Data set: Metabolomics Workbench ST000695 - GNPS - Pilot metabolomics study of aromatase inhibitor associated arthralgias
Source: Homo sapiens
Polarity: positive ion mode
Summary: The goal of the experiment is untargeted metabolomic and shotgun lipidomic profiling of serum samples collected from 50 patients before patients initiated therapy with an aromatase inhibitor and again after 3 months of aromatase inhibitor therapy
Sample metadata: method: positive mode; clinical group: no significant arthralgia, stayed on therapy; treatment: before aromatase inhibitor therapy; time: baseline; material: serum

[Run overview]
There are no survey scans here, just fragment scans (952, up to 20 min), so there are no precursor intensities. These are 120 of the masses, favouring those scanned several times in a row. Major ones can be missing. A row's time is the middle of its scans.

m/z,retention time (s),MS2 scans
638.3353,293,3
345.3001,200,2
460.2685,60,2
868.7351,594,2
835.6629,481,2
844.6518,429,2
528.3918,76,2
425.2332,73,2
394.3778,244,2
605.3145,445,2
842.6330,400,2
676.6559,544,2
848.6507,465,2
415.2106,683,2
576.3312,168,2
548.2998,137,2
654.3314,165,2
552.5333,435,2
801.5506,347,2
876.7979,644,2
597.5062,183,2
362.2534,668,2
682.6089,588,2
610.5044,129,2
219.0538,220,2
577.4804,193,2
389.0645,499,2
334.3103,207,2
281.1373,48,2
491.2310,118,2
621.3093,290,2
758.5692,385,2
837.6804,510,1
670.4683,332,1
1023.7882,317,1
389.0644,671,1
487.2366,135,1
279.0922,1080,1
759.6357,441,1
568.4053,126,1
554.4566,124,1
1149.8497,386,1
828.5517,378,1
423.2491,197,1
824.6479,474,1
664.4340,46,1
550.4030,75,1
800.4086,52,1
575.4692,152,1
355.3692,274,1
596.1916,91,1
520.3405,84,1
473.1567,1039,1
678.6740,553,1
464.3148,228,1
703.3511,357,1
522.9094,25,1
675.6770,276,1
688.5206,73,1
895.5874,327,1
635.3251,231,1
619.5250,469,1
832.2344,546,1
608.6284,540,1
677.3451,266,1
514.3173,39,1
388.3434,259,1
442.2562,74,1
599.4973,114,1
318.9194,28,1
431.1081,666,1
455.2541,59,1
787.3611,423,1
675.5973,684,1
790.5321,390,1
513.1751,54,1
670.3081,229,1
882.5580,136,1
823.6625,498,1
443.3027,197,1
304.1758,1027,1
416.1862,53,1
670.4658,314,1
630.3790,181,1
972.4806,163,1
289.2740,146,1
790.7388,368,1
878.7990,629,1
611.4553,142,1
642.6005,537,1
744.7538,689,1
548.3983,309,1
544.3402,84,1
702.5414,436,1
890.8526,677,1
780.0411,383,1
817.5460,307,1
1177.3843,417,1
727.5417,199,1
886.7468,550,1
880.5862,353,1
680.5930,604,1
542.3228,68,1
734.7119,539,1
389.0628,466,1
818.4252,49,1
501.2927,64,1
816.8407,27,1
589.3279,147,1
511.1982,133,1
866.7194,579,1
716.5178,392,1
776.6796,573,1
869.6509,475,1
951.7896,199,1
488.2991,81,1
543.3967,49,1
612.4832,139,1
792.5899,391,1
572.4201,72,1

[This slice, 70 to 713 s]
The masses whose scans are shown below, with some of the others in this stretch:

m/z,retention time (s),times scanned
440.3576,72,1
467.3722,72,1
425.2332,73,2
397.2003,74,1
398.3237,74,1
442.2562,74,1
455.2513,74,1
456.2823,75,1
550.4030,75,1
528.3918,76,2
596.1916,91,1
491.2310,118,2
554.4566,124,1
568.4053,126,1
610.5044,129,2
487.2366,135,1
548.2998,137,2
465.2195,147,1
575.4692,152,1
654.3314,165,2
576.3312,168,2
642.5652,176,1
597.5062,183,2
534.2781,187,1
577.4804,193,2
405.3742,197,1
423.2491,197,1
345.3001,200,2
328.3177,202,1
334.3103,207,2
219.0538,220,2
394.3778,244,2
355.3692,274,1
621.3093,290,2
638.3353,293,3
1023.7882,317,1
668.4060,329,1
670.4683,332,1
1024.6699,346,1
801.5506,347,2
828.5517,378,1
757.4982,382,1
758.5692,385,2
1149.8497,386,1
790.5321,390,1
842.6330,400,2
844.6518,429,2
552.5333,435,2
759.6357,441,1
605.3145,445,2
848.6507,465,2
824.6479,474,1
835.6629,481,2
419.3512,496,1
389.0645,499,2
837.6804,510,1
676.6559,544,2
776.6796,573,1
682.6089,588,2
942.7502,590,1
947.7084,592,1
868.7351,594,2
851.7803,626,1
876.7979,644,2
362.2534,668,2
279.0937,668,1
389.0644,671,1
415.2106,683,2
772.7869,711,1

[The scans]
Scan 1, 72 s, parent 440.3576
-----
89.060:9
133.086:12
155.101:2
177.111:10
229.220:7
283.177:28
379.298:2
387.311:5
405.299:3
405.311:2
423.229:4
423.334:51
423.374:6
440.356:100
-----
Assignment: Losses from the precursor: NH3 to 423.334. [M+NH4]+ of C22H46O7; a weak lead is CCCCCCCCCCOCCOCCOCCOCCOCCOCCO or something close to it. (p = 0.59) Class: Organooxygen compounds.

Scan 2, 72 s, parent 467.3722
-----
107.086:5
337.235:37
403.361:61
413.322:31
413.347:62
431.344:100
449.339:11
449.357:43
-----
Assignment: Losses from the precursor: CH2O2 + H2O to 403.361. Fragments with one fitting formula: 107.086 C8H11+. Formula: undetermined. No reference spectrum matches.

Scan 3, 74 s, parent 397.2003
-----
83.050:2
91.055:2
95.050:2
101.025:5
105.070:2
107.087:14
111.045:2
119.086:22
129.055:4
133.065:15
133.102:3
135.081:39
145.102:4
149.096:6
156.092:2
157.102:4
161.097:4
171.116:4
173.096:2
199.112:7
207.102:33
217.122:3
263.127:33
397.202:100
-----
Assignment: Ion formula probably C24H29O5+. (p = 0.58).
Candidates for C24H30O6 [M+H-H2O]+, with the chance of each:
- Dimethyldibenzylidene sorbitol, Cc1ccc(C2OC3COC(c4ccc(C)c(C)c4)OC3C(C(O)CO)O2)cc1C 10%
- Cc1cc(C)cc(C2OC3COC(c4cc(C)cc(C)c4)OC3C(C(O)CO)O2)c1 3%
- not listed 87%

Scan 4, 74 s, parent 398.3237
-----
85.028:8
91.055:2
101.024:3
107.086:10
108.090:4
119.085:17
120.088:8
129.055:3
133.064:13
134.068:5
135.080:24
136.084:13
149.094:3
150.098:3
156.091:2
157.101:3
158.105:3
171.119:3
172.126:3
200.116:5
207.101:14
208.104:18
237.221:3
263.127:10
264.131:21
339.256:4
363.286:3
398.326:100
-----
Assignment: Ion formula probably C23H44NO4+.

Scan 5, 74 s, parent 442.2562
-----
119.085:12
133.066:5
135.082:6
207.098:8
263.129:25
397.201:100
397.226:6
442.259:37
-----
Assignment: Losses from the precursor: C2H7N to 397.201. Fragments with one fitting formula: 135.082 C9H11O+. Formula: undetermined. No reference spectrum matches.

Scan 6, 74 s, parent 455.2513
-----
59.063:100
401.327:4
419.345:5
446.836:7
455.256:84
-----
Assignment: Ion formula probably C26H35N2O5+. This ion alone may not settle the call.

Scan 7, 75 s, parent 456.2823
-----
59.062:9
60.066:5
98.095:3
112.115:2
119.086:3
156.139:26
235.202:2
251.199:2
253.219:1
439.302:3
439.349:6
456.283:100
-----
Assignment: Fragments with one fitting formula: 119.086 C9H11+, 59.062 C2H7N2+. Formula: undetermined. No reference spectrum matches.

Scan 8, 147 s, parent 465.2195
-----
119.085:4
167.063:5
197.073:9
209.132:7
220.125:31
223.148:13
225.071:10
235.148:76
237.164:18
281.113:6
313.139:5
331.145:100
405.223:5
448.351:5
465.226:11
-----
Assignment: Ranked ion formulas (unconfirmed): C27H33N2O3S+ 0.46. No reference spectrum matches.

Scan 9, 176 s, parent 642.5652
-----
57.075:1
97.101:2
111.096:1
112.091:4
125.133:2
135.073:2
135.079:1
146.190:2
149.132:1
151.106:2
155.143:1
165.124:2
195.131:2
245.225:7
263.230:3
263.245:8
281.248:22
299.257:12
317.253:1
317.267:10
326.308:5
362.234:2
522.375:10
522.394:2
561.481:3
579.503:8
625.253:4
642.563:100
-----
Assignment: Ion formula probably C38H76NO6+.

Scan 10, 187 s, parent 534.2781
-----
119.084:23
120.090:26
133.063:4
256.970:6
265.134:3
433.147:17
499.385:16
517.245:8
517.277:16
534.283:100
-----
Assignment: Ranked ion formulas (unconfirmed): C23H46NNaO9P+ 0.14. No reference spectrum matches.

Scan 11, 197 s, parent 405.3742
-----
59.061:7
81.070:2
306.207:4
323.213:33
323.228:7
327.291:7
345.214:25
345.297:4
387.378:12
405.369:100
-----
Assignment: Fragments with one fitting formula: 81.070 C6H9+, 59.061 C2H7N2+. Formula: undetermined. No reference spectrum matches.

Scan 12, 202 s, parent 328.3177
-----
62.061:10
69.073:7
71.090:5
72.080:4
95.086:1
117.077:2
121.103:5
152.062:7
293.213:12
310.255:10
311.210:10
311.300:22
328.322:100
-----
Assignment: Composition C20H42NO2+; not identified further. This scan alone may not settle the call.

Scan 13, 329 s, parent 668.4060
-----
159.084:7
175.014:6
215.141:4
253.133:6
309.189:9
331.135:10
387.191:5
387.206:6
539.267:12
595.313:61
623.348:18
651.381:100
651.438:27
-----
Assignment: Losses from the precursor: NH3 to 651.381, C2H7N to 623.348. Formula: undetermined. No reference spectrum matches.

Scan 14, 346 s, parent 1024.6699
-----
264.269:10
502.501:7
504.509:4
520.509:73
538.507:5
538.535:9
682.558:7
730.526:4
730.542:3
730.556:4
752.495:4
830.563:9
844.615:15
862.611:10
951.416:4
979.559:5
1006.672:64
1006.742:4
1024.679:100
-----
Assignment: Losses from the precursor: C6H12O6 to 844.615. Composition C52H98NO18+; not identified further. (p = 1.00) Class: Sphingolipids.

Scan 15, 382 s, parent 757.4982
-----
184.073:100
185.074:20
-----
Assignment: Ranked ion formulas (unconfirmed): C41H74O10P+ 0.09. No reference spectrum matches.

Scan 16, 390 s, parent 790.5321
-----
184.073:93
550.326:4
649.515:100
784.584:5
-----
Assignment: Losses from the precursor: C2H8NO4P to 649.515. Ion formula probably C45H77NO8P+.

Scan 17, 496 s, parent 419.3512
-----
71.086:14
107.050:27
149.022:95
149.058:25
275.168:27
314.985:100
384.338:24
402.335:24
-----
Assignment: Ion formula probably C27H47O3+. Possibly formed in the source.

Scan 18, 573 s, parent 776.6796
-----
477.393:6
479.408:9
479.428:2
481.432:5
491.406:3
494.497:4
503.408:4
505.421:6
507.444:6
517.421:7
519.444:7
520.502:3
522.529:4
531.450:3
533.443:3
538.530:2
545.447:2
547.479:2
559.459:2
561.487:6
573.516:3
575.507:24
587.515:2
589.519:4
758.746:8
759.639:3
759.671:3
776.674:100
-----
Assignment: Ion C48H90NO6+, likely [M+NH4]+ of C48H86O6; structure open. (p = 0.84) Class: Glycerolipids. This scan alone may not settle the call.

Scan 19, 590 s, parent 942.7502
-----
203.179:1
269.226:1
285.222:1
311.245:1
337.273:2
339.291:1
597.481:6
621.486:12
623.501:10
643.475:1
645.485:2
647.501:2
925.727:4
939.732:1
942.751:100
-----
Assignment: Level 3: TG 58:11 | C61H96O6 | [M+NH4]+.

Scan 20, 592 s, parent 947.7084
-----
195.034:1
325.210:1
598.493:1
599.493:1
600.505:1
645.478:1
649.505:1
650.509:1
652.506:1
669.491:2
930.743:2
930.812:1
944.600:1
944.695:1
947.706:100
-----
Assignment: Elutes with scan 19, and the two masses fit one molecule, C61H96O6, as [M+NH4]+ there and [M+Na]+ here. So this ion is probably C61H96NaO6+.

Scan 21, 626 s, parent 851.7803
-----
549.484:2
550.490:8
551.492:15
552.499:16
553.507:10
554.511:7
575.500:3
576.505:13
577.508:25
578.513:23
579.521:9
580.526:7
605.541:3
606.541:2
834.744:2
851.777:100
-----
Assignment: Ion formula probably C52H103N2O6+. This ion alone may not settle the call. (p = 0.68)

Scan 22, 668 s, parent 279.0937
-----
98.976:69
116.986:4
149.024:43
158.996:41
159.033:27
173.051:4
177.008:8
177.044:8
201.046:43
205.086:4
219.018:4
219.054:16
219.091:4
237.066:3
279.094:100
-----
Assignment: Composition C18H16OP+; not identified further. Some main peaks are unassigned, so the spectrum may be mixed.

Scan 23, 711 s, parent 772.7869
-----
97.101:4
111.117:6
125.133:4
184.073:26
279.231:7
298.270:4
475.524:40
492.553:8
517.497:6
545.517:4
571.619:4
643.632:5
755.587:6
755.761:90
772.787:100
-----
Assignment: Losses from the precursor: NH3 to 755.761. Fragments with one fitting formula: 111.117 C8H15+. Formula: undetermined. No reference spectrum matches.

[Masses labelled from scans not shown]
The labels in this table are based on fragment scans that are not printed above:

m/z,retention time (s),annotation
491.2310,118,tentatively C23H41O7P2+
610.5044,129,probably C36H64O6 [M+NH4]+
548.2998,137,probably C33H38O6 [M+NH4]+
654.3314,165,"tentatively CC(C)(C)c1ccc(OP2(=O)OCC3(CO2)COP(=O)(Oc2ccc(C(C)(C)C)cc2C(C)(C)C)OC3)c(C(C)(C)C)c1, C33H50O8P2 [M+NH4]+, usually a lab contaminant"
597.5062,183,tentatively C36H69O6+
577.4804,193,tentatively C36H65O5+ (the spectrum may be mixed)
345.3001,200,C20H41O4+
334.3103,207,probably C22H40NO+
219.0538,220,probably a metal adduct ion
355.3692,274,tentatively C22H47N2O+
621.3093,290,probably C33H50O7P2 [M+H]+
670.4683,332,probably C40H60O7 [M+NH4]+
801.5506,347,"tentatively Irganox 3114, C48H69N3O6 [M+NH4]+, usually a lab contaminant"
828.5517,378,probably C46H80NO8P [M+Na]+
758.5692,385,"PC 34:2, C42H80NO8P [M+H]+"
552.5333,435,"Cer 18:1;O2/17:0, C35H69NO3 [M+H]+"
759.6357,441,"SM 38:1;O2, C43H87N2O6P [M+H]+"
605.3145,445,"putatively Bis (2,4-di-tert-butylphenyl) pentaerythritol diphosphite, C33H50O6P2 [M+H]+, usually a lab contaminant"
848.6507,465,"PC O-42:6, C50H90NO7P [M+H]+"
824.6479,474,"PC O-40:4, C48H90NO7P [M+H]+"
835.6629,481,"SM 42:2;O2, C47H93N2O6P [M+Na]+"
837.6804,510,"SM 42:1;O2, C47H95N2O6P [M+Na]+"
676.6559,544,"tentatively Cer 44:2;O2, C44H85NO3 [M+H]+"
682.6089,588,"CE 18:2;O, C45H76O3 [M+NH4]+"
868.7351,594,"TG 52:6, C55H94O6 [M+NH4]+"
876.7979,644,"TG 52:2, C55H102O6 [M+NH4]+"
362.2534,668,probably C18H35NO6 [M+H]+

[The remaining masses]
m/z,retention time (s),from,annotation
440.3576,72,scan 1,"tentatively CCCCCCCCCCOCCOCCOCCOCCOCCOCCO or an isomer, C22H46O7 [M+NH4]+, usually a lab contaminant"
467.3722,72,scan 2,unassigned
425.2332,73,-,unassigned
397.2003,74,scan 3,tentatively C24H29O5+
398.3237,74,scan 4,tentatively C23H44NO4+
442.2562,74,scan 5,unassigned
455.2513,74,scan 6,tentatively C26H35N2O5+
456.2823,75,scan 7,unassigned
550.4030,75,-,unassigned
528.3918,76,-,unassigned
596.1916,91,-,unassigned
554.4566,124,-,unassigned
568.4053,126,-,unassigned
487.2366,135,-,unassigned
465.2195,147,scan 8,unassigned
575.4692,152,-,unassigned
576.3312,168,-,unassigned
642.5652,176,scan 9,tentatively C38H76NO6+
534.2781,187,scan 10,unassigned
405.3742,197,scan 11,unassigned
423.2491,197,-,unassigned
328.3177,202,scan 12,probably C20H42NO2+
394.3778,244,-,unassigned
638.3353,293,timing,probably [M+NH4]+ of the molecule that gives 621.3093 (C33H50O7P2)
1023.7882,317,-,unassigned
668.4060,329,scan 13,unassigned
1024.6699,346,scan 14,C52H98NO18+
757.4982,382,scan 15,unassigned
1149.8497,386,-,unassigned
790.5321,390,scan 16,tentatively C45H77NO8P+
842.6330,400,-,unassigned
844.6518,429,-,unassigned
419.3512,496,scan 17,tentatively C27H47O3+
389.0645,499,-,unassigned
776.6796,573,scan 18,probably C48H86O6 [M+NH4]+
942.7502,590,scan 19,"TG 58:11, C61H96O6 [M+NH4]+"
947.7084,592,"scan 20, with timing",probably [M+Na]+ of the molecule that gives 942.7502 (TG 58:11)
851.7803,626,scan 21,tentatively C52H103N2O6+
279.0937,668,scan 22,probably C18H16OP+ (the spectrum may be mixed)
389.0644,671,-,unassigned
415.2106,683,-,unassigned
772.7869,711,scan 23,unassigned

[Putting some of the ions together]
- At 290 s, 2 masses probably come from one molecule, C33H50O7P2: 621.3093 [M+H]+ and 638.3353 [M+NH4]+.
- At 590 s, 2 masses probably come from one molecule, TG 58:11 (C61H96O6): 942.7502 [M+NH4]+ and 947.7084 [M+Na]+.